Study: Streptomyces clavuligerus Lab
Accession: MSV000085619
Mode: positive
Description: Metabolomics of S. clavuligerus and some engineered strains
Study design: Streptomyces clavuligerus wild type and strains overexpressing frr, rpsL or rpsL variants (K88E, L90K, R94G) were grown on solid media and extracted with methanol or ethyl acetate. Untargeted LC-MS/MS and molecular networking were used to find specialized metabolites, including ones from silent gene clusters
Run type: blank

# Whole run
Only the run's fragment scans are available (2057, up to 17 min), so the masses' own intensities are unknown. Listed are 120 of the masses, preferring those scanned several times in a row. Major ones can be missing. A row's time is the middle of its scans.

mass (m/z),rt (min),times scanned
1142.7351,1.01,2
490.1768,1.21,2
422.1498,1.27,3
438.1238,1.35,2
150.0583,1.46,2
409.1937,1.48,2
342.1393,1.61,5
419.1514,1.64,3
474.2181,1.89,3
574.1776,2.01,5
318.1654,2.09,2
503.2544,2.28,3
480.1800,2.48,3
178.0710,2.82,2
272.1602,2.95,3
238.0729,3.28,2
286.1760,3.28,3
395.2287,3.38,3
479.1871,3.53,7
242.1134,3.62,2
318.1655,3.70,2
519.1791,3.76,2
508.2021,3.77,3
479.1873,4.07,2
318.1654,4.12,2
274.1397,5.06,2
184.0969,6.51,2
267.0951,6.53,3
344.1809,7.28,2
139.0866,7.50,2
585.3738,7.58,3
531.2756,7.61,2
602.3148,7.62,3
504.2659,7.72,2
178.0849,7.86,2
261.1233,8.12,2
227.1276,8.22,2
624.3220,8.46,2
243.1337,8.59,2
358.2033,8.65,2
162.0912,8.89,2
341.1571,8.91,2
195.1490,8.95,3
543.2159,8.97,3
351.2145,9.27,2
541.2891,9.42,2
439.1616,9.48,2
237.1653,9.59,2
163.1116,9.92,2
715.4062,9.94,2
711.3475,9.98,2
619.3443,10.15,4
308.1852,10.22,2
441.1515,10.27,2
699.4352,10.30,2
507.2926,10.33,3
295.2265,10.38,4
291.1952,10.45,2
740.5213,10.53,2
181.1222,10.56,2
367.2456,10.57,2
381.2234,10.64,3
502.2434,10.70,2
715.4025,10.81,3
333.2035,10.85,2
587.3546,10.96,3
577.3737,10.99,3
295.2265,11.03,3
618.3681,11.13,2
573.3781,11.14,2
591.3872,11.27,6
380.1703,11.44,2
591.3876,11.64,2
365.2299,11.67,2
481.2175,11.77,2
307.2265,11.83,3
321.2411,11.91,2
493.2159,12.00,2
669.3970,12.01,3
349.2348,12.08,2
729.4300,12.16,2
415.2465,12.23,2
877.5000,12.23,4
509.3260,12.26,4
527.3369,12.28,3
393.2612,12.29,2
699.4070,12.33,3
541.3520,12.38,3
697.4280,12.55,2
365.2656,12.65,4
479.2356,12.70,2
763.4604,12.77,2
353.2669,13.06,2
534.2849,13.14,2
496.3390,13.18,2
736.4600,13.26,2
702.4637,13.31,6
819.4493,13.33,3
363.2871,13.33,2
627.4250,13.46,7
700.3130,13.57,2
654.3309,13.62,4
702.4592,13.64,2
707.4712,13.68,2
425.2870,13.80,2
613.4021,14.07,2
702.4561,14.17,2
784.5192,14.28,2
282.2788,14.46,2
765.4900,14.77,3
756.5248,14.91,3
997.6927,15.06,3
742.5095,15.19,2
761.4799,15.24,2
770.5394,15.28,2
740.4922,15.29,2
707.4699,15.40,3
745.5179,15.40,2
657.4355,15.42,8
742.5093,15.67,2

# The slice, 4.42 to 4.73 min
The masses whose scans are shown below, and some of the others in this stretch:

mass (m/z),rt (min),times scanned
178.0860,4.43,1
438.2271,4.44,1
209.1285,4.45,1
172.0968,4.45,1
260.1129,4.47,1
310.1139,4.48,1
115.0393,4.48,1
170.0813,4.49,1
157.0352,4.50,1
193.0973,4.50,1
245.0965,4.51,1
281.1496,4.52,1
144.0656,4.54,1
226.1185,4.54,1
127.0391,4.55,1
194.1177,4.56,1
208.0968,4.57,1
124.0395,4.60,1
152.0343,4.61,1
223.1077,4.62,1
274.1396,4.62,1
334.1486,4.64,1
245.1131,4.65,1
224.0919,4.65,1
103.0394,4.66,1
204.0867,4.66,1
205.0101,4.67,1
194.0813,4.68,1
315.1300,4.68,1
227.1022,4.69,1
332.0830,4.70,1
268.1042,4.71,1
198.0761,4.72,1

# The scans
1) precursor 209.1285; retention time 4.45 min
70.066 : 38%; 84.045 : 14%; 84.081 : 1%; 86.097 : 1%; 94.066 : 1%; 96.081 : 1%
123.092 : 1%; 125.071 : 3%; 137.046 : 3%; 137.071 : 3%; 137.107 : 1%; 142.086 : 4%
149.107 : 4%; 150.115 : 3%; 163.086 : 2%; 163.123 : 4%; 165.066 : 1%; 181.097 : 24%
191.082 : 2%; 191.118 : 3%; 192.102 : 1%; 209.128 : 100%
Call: Ion formula C11H17N2O2+; adduct and structure open. (p = 0.96).
Peak assignments: 70.066: C4H8N+; 84.045: C4H6NO+; 125.071: C6H9N2O+ loss of C5H8O; 137.071: C7H9N2O+ loss of C4H8O; 142.086: C7H12NO2+ loss of C4H5N; 149.107: C9H13N2+ loss of C2H4O2; 163.086: C9H11N2O+ loss of C2H6O; 163.123: C10H15N2+ loss of CH2O2; 181.097: C9H13N2O2+ loss of C2H4; 191.118: C11H15N2O+ loss of H2O; 209.128: C11H17N2O2+ precursor

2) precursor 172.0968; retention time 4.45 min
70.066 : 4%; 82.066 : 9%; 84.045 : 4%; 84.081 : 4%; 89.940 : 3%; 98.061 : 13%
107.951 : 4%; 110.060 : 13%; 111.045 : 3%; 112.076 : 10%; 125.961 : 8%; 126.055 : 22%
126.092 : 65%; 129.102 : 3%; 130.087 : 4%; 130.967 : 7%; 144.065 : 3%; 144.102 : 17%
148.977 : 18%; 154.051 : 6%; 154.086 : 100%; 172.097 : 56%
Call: Ion C8H14NO3+, likely [M+H]+ of C8H13NO3; structure open. (p = 0.70).
Peak assignments: 82.066: C5H8N+ loss of C3H6O3; 98.061: C5H8NO+ loss of C3H6O2; 110.060: C6H8NO+ loss of C2H6O2; 112.076: C6H10NO+ loss of C2H4O2; 126.055: C6H8NO2+ loss of C2H6O; 126.092: C7H12NO+ loss of CH2O2; 130.087: C6H12NO2+ loss of C2H2O; 144.102: C7H14NO2+ loss of CO; 154.086: C8H12NO2+ loss of H2O; 172.097: C8H14NO3+ precursor

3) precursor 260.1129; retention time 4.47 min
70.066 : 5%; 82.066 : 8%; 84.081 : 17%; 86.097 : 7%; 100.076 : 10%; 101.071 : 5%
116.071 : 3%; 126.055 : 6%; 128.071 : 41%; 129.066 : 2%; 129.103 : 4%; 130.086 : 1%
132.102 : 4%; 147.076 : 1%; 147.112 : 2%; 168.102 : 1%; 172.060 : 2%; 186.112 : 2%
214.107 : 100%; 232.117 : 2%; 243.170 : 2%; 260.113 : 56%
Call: Ion C11H18NO6+, likely [M+H]+ of C11H17NO6; structure open. (p = 0.92). Likely class: Carboxylic acids and derivatives.
Peak assignments: 70.066: C4H8N+; 82.066: C5H8N+; 84.081: C5H10N+; 86.097: C5H12N+; 100.076: C5H10NO+; 126.055: C6H8NO2+; 128.071: C6H10NO2+; 132.102: C6H14NO2+; 214.107: C10H16NO4+ loss of CH2O2; 260.113: C11H18NO6+ precursor

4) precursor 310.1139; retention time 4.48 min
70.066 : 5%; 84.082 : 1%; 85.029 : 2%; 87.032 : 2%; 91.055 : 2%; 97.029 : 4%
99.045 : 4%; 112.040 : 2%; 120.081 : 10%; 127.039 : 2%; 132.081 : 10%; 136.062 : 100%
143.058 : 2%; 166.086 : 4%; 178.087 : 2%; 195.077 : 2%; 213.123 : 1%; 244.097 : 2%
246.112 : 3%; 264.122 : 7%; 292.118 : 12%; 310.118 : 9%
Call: Fragments with one fitting formula: 136.062 C5H6N5+. Possible markers: 136.062 (protonated adenine).

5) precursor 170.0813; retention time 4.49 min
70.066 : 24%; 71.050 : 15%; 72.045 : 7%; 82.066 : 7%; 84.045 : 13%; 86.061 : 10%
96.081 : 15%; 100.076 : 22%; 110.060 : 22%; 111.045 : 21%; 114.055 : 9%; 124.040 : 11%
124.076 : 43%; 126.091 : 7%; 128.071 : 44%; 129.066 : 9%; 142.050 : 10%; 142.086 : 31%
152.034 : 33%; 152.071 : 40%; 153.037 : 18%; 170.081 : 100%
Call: Ion formula C8H12NO3+; adduct and structure open. (p = 0.99).
Peak assignments: 70.066: C4H8N+; 71.050: C4H7O+ loss of C4H5NO2; 72.045: C3H6NO+ loss of C5H6O2; 82.066: C5H8N+ loss of C3H4O3; 84.045: C4H6NO+ loss of C4H6O2; 86.061: C4H8NO+ loss of C4H4O2; 96.081: C6H10N+ loss of C2H2O3; 100.076: C5H10NO+ loss of C3H2O2; 110.060: C6H8NO+ loss of C2H4O2; 111.045: C6H7O2+ loss of C2H5NO; 114.055: C5H8NO2+ loss of C3H4O; 124.040: C6H6NO2+ loss of C2H6O; 124.076: C7H10NO+ loss of CH2O2; 126.091: C7H12NO+ loss of CO2; 128.071: C6H10NO2+ loss of C2H2O; 142.050: C6H8NO3+ loss of C2H4; 142.086: C7H12NO2+ loss of CO; 152.071: C8H10NO2+ loss of H2O; 170.081: C8H12NO3+ precursor

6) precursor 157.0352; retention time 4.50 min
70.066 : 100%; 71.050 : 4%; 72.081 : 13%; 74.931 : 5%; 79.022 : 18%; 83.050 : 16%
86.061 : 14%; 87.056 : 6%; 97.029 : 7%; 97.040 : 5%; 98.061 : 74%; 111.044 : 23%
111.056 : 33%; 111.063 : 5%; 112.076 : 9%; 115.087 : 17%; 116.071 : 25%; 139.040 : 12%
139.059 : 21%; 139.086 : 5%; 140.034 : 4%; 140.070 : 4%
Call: Fragments with one fitting formula: 86.061 C4H8NO+.

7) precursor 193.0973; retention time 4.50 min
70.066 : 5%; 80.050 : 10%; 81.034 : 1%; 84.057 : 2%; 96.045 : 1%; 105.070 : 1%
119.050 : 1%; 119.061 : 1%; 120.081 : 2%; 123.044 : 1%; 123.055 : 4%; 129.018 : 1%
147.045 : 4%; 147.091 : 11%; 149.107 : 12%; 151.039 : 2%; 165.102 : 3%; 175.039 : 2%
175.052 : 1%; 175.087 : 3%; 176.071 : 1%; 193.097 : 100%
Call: Ion C10H13N2O2+, likely [M+H]+ of C10H12N2O2; structure open. (p = 0.84).
Peak assignments: 70.066: C4H8N+; 80.050: C5H6N+; 81.034: C5H5O+; 96.045: C5H6NO+ loss of C5H7NO; 105.070: C8H9+ loss of C2H4N2O2; 119.050: C8H7O+ loss of C2H6N2O; 119.061: C7H7N2+ loss of C3H6O2; 120.081: C8H10N+ loss of C2H3NO2; 123.044: C7H7O2+ loss of C3H6N2; 123.055: C6H7N2O+ loss of C4H6O; 147.045: C9H7O2+ loss of CH6N2; 147.091: C9H11N2+ loss of CH2O2; 149.107: C9H13N2+ loss of CO2; 165.102: C9H13N2O+ loss of CO; 175.087: C10H11N2O+ loss of H2O; 176.071: C10H10NO2+ loss of NH3; 193.097: C10H13N2O2+ precursor
Candidates for C10H12N2O2 [M+H]+, with the chance of each: 2-pyridin-3-ylpyrrolidine-1-carboxylic acid, O=C(O)N1CCCC1c1cccnc1 (in silico) (7%); 1-pyridin-3-ylpyrrolidine-2-carboxylic acid, O=C(O)C1CCCN1c1cccnc1 (3%); other (90%)

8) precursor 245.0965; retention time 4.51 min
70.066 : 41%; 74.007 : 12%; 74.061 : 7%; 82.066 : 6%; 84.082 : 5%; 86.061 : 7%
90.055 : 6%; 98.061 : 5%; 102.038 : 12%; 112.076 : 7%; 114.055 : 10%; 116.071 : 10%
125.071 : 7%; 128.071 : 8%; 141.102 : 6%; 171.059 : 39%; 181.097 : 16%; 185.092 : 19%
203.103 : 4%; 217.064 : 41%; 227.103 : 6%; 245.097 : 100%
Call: Fragments with one fitting formula: 141.102 C7H13N2O+, 128.071 C6H10NO2+, 125.071 C6H9N2O+, 116.071 C5H10NO2+, 114.055 C5H8NO2+, 112.076 C6H10NO+, 98.061 C5H8NO+, 90.055 C3H8NO2+, 86.061 C4H8NO+, 84.082 C5H10N+, 82.066 C5H8N+, 74.061 C3H8NO+, 70.066 C4H8N+. Possible markers: 70.066 (proline immonium).

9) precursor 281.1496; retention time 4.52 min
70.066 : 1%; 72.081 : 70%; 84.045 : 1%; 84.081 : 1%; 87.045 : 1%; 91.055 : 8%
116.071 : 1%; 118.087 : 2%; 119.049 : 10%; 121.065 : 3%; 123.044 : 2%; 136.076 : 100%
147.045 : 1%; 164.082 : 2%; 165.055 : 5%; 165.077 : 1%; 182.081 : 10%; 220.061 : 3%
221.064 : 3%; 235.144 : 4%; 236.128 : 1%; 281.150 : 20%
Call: [M+H]+ of C14H20N2O4; a weak lead is Val-Tyr, CC(C)C(N)C(=O)NC(Cc1ccc(O)cc1)C(=O)O or something close to it. (p = 0.69). Likely class: Carboxylic acids and derivatives.
Peak assignments: 72.081: C4H10N+; 91.055: C7H7+; 119.049: C8H7O+; 136.076: C8H10NO+; 165.055: C9H9O3+; 182.081: C9H12NO3+ loss of C5H9NO; 281.150: C14H21N2O4+ precursor
Candidates for C14H20N2O4 [M+H]+, with the chance of each: Val-Tyr, CC(C)C(N)C(=O)NC(Cc1ccc(O)cc1)C(=O)O (22%); Tyrosyl-Valine, CC(C)C(NC(=O)C(N)Cc1ccc(O)cc1)C(=O)O (5%); other (73%)

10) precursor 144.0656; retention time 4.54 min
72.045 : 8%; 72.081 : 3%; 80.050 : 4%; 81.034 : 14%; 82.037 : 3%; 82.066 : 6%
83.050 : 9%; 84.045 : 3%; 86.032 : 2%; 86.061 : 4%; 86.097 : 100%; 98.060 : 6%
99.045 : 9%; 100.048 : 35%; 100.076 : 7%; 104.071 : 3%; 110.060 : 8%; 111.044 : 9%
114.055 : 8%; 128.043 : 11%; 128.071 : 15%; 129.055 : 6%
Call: Ion formula C6H10NO3+; adduct and structure open. Much of the strong signal is not assigned to this ion.

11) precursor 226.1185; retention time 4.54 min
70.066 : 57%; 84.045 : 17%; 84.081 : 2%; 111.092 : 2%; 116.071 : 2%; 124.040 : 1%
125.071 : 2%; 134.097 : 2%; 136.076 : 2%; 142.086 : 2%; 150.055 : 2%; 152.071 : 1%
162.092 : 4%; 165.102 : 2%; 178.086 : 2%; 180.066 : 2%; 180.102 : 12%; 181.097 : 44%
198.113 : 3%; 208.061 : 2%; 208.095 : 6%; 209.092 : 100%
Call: Ion C10H16N3O3+, likely [M+H]+ of C10H15N3O3; structure open. (p = 0.85). Likely class: Carboxylic acids and derivatives.
Peak assignments: 70.066: C4H8N+; 84.045: C4H6NO+; 181.097: C9H13N2O2+ loss of CH3NO; 209.092: C10H13N2O3+ loss of NH3
Candidates for C10H15N3O3 [M+H]+, with the chance of each: NC(=O)CCC1NC(=O)C2CCCN2C1=O (in silico) (20%); NC(=O)C1CCC(=O)N2CCCC2C(=O)N1 (4%); NC(=O)C1CCCN1C(=O)C1CCC(=O)N1 (3%); other (73%)

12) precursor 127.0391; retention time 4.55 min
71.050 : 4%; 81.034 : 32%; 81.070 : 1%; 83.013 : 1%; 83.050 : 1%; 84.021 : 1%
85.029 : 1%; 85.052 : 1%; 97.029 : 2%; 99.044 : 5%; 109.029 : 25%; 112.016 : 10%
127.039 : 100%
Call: Ion formula C6H7O3+; adduct and structure open. (p = 1.00).
Peak assignments: 71.050: C4H7O+ loss of C2O2; 81.034: C5H5O+ loss of CH2O2; 97.029: C5H5O2+ loss of CH2O; 99.044: C5H7O2+ loss of CO; 109.029: C6H5O2+ loss of H2O; 112.016: C5H4O3+•; 127.039: C6H7O3+ precursor

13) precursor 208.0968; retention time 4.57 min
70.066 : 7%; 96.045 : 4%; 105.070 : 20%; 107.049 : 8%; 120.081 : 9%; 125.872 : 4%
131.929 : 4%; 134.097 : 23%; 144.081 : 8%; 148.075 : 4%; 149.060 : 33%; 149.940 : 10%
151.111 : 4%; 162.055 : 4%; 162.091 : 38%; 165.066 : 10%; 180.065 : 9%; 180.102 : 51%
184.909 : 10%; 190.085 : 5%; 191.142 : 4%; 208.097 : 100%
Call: Ion C11H14NO3+, likely [M+H]+ of C11H13NO3; structure open. (p = 0.75).
Peak assignments: 70.066: C4H8N+; 96.045: C5H6NO+; 105.070: C8H9+; 107.049: C7H7O+; 120.081: C8H10N+ loss of C3H4O3; 134.097: C9H12N+ loss of C2H2O3; 144.081: C10H10N+ loss of CH2O2 + H2O; 148.075: C9H10NO+ loss of C2H4O2; 149.060: C9H9O2+ loss of C2H5NO; 162.055: C9H8NO2+ loss of C2H6O; 162.091: C10H12NO+ loss of CH2O2; 180.065: C9H10NO3+ loss of C2H4; 180.102: C10H14NO2+ loss of CO; 208.097: C11H14NO3+ precursor

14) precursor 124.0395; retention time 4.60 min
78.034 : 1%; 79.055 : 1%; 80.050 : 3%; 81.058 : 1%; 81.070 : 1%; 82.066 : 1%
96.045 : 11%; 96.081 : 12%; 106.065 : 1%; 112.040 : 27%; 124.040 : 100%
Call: Ion C6H6NO2+, likely [M+H]+ of C6H5NO2; structure open. (p = 0.77).
Peak assignments: 80.050: C5H6N+ loss of CO2; 96.045: C5H6NO+ loss of CO; 124.040: C6H6NO2+ precursor

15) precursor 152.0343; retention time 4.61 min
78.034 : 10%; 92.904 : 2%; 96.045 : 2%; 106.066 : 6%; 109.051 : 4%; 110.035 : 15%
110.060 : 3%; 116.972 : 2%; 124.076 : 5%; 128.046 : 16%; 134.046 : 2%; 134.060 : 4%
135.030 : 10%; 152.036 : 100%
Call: Precursor loses C2H2O3 to 78.034. Fragments with one fitting formula: 135.030 C5H3N4O+, 110.035 C4H4N3O+, 96.045 C5H6NO+, 78.034 C5H4N+.

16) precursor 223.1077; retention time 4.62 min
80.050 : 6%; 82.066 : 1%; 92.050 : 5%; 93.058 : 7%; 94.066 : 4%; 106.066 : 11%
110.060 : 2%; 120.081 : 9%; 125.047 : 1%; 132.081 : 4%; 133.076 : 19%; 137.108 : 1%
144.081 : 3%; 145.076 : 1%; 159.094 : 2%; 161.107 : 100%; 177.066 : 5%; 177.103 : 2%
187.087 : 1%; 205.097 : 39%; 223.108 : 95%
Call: Ion C11H15N2O3+, likely [M+H]+ of C11H14N2O3; structure open. (p = 0.97).
Peak assignments: 80.050: C5H6N+; 92.050: C6H6N+; 94.066: C6H8N+; 106.066: C7H8N+; 120.081: C8H10N+; 133.076: C8H9N2+ loss of C3H6O3; 161.107: C10H13N2+ loss of CH2O3; 177.066: C9H9N2O2+ loss of C2H6O; 205.097: C11H13N2O2+ loss of H2O; 223.108: C11H15N2O3+ precursor

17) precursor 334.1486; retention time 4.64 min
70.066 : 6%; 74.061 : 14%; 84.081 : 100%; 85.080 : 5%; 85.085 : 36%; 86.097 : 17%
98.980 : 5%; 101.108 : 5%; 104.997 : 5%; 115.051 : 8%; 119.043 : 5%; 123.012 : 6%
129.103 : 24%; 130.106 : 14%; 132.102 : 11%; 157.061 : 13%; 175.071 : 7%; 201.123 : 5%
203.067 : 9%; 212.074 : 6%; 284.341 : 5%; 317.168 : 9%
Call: Fragments with one fitting formula: 157.061 C6H9N2O3+, 132.102 C6H14NO2+, 129.103 C6H13N2O+, 86.097 C5H12N+, 84.081 C5H10N+, 74.061 C3H8NO+, 70.066 C4H8N+. Possible markers: 86.097 (leucine or isoleucine immonium), 84.081 (lysine or pipecolate immonium).

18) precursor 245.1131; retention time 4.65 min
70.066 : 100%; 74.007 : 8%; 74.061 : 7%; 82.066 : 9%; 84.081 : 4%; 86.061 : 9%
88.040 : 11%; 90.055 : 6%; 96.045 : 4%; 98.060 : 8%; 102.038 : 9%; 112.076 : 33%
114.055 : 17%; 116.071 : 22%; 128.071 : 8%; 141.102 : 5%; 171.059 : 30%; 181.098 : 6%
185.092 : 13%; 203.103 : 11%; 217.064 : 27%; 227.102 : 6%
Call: Ion C10H17N2O5+, likely [M+H]+ of C10H16N2O5; structure open. (p = 0.93). Likely class: Carboxylic acids and derivatives.
Peak assignments: 70.066: C4H8N+; 74.061: C3H8NO+; 82.066: C5H8N+; 84.081: C5H10N+; 86.061: C4H8NO+; 88.040: C3H6NO2+; 90.055: C3H8NO2+; 98.060: C5H8NO+; 112.076: C6H10NO+; 114.055: C5H8NO2+; 116.071: C5H10NO2+; 128.071: C6H10NO2+; 141.102: C7H13N2O+; 181.098: C9H13N2O2+ loss of CH2O2 + H2O; 185.092: C8H13N2O3+ loss of C2H4O2; 203.103: C8H15N2O4+ loss of C2H2O
Candidates for C10H16N2O5 [M+H]+, with the chance of each: CC(=O)N1CCCC1C(=O)NC(CO)C(=O)O (in silico) (9%); Prolylglutamic acid, O=C(O)CCC(NC(=O)C1CCCN1)C(=O)O (3%); other (88%)

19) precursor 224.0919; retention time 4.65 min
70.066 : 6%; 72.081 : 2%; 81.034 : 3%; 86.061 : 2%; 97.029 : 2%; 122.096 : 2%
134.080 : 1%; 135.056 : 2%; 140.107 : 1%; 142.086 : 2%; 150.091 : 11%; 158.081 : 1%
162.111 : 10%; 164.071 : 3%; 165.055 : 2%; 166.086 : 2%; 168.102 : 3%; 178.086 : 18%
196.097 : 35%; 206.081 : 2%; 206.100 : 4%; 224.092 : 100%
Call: Ion formula C11H14NO4+; adduct and structure open. (p = 0.99).
Peak assignments: 70.066: C4H8N+; 72.081: C4H10N+; 81.034: C5H5O+; 86.061: C4H8NO+; 97.029: C5H5O2+; 122.096: C8H12N+; 140.107: C8H14NO+ loss of C3O3; 142.086: C7H12NO2+ loss of C4H2O2; 150.091: C9H12NO+ loss of C2H2O3; 158.081: C7H12NO3+ loss of C4H2O; 164.071: C9H10NO2+ loss of C2H4O2; 165.055: C9H9O3+ loss of C2H5NO; 166.086: C9H12NO2+ loss of C2H2O2; 168.102: C9H14NO2+ loss of C2O2; 178.086: C10H12NO2+ loss of CH2O2; 196.097: C10H14NO3+ loss of CO; 206.081: C11H12NO3+ loss of H2O; 224.092: C11H14NO4+ precursor

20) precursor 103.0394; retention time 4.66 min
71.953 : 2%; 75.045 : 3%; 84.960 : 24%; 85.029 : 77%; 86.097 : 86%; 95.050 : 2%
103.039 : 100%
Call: Precursor loses H2O to 85.029. Fragments with one fitting formula: 85.029 C4H5O2+.

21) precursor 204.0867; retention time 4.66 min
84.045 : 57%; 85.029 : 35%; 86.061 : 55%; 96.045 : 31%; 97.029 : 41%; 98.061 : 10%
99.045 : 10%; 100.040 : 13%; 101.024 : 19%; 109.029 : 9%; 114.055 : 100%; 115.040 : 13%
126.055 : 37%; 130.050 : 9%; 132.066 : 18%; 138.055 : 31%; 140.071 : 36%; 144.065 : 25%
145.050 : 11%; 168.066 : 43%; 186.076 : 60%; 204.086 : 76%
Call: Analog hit: Glucosamine | NC1C(O)OC(CO)C(O)C1O | [M+H-H2O]+ | delta +42.0106 | +C2H2O. That gives C8H14NO5+. Treat the relationship as a lead only.
Peak assignments: 84.045: C4H6NO+; 85.029: C4H5O2+; 86.061: C4H8NO+; 96.045: C5H6NO+; 97.029: C5H5O2+; 98.061: C5H8NO+; 99.045: C5H7O2+; 100.040: C4H6NO2+; 101.024: C4H5O3+; 109.029: C6H5O2+; 114.055: C5H8NO2+ loss of C3H6O3; 115.040: C5H7O3+ loss of C3H7NO2; 126.055: C6H8NO2+ loss of C2H6O3; 130.050: C5H8NO3+ loss of C3H6O2; 132.066: C5H10NO3+ loss of C3H4O2; 138.055: C7H8NO2+; 140.071: C7H10NO2+ loss of CH2O2 + H2O; 144.065: C6H10NO3+ loss of C2H4O2; 145.050: C6H9O4+ loss of C2H5NO; 168.066: C8H10NO3+ loss of 2 H2O; 186.076: C8H12NO4+ loss of H2O; 204.086: C8H14NO5+ precursor

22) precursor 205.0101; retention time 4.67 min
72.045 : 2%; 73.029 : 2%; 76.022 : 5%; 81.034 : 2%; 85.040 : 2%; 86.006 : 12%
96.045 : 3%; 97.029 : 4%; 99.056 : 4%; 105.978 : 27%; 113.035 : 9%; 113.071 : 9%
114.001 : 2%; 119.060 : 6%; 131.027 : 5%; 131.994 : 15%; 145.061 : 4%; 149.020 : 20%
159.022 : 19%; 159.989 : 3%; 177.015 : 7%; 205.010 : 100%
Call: [M+H]+ of C6H8N2O2S2; a weak lead is 3,4-dithia-7,9-diazabicyclo[4.2.2]decane-8,10-dione, O=C1NC2CSSCC1NC2=O or something close to it. (p = 0.51).
Peak assignments: 72.045: C3H6NO+; 73.029: C3H5O2+; 76.022: C2H6NS+; 81.034: C5H5O+; 85.040: C3H5N2O+; 86.006: C3H4NS+; 96.045: C5H6NO+; 97.029: C5H5O2+; 99.056: C4H7N2O+; 105.978: C2H4NS2+ loss of C4H5NO2; 113.035: C4H5N2O2+ loss of C2H4S2; 113.071: C5H9N2O+ loss of COS2; 114.001: C4H4NOS+ loss of C2H5NOS; 131.027: C4H7N2OS+ loss of C2H2OS; 131.994: C4H6NS2+ loss of C2H3NO2; 149.020: C4H9N2S2+ loss of C2O2; 159.022: C5H7N2O2S+ loss of CH2S; 159.989: C5H6NOS2+ loss of CH3NO; 177.015: C5H9N2OS2+ loss of CO; 205.010: C6H9N2O2S2+ precursor

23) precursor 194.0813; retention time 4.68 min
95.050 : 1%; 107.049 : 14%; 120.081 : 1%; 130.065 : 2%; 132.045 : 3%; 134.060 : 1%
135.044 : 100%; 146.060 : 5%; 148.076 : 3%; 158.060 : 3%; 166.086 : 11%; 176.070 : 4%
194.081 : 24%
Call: Ion formula C10H12NO3+; adduct and structure open. (p = 1.00).
Peak assignments: 107.049: C7H7O+ loss of C3H5NO2; 135.044: C8H7O2+ loss of C2H5NO; 146.060: C9H8NO+ loss of CH4O2; 166.086: C9H12NO2+ loss of CO; 194.081: C10H12NO3+ precursor
Candidates for C10H11NO3 [M+H]+, with the chance of each: N-acetyl-alpha-phenylglycine, CC(=O)NC(C(=O)O)c1ccccc1 (6%); N-[(E)-2-(2,5-dihydroxyphenyl)ethenyl]-N-methylformamide, CN(C=O)C=Cc1cc(O)ccc1O (5%); other (89%)

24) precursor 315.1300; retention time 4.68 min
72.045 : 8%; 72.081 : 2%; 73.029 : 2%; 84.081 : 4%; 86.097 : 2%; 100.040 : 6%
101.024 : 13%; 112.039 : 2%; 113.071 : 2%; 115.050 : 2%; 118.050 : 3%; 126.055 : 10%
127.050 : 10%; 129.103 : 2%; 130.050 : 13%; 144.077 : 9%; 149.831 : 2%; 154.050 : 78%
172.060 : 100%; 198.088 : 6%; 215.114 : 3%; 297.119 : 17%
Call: Ion C12H19N4O6+, likely [M+H]+ of C12H18N4O6; structure open. (p = 0.89).
Peak assignments: 72.045: C3H6NO+; 84.081: C5H10N+; 100.040: C4H6NO2+; 101.024: C4H5O3+; 126.055: C6H8NO2+; 127.050: C5H7N2O2+; 130.050: C5H8NO3+; 144.077: C5H10N3O2+; 154.050: C7H8NO3+; 172.060: C7H10NO4+; 198.088: C8H12N3O3+; 297.119: C12H17N4O5+ loss of H2O

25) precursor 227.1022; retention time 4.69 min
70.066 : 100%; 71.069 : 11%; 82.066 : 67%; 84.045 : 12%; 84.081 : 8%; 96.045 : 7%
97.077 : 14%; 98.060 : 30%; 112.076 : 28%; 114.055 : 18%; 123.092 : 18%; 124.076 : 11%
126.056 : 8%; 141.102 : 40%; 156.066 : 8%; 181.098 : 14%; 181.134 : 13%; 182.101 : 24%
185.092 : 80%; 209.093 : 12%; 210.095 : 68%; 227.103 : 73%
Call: Ion C10H15N2O4+, likely [M+H]+ of C10H14N2O4; structure open. (p = 0.84).
Peak assignments: 70.066: C4H8N+; 82.066: C5H8N+; 84.045: C4H6NO+; 84.081: C5H10N+; 96.045: C5H6NO+; 97.077: C5H9N2+; 98.060: C5H8NO+; 112.076: C6H10NO+; 114.055: C5H8NO2+; 123.092: C7H11N2+; 124.076: C7H10NO+; 126.056: C6H8NO2+; 141.102: C7H13N2O+ loss of C3H2O3; 156.066: C7H10NO3+ loss of C3H5NO; 181.098: C9H13N2O2+ loss of CH2O2; 185.092: C8H13N2O3+ loss of C2H2O; 209.093: C10H13N2O3+ loss of H2O; 227.103: C10H15N2O4+ precursor

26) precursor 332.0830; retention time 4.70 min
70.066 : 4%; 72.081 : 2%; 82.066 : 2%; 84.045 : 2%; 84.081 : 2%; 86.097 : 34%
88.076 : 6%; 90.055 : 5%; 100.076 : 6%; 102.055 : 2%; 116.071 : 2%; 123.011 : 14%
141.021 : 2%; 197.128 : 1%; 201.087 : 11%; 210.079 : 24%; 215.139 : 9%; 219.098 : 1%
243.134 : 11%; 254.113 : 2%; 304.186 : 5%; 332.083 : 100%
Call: Fragments with one fitting formula: 116.071 C5H10NO2+, 102.055 C4H8NO2+, 100.076 C5H10NO+, 90.055 C3H8NO2+, 88.076 C4H10NO+, 86.097 C5H12N+, 84.081 C5H10N+, 84.045 C4H6NO+, 82.066 C5H8N+, 70.066 C4H8N+. Possible markers: 86.097 (leucine or isoleucine immonium).

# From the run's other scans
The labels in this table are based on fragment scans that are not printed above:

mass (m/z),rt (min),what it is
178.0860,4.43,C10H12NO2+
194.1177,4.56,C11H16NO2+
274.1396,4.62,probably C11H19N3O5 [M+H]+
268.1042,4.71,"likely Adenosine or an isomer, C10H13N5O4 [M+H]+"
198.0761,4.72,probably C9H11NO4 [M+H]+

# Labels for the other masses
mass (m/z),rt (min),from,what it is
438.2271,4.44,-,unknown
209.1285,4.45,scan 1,C11H17N2O2+
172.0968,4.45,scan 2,probably C8H13NO3 [M+H]+
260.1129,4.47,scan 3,probably C11H17NO6 [M+H]+
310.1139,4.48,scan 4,unknown
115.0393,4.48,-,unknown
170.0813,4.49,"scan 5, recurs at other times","C8H12NO3+ (perhaps background, or a peak's tail)"
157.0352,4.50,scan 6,unknown
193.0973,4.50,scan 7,probably C10H12N2O2 [M+H]+
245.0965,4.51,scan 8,unknown
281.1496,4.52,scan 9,"tentatively Val-Tyr or an isomer, C14H20N2O4 [M+H]+"
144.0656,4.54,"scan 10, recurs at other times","probably C6H10NO3+ (the spectrum may be mixed) (perhaps background, or a peak's tail)"
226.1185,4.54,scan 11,probably C10H15N3O3 [M+H]+
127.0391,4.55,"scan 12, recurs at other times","C6H7O3+ (perhaps background, or a peak's tail)"
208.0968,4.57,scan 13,probably C11H13NO3 [M+H]+
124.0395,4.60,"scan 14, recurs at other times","probably C6H5NO2 [M+H]+ (perhaps background, or a peak's tail)"
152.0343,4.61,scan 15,unknown
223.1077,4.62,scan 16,probably C11H14N2O3 [M+H]+
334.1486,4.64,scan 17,unknown
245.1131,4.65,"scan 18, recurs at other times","probably C10H16N2O5 [M+H]+ (perhaps background, or a peak's tail)"
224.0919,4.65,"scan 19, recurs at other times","C11H14NO4+ (perhaps background, or a peak's tail)"
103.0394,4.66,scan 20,unknown
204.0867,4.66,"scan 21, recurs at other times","C8H14NO5+ (perhaps background, or a peak's tail)"
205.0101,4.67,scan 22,"tentatively 3,4-dithia-7,9-diazabicyclo[4.2.2]decane-8,10-dione or an isomer, C6H8N2O2S2 [M+H]+"
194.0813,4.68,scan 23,C10H12NO3+
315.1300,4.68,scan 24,probably C12H18N4O6 [M+H]+
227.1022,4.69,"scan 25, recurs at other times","probably C10H14N2O4 [M+H]+ (perhaps background, or a peak's tail)"
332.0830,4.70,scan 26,unknown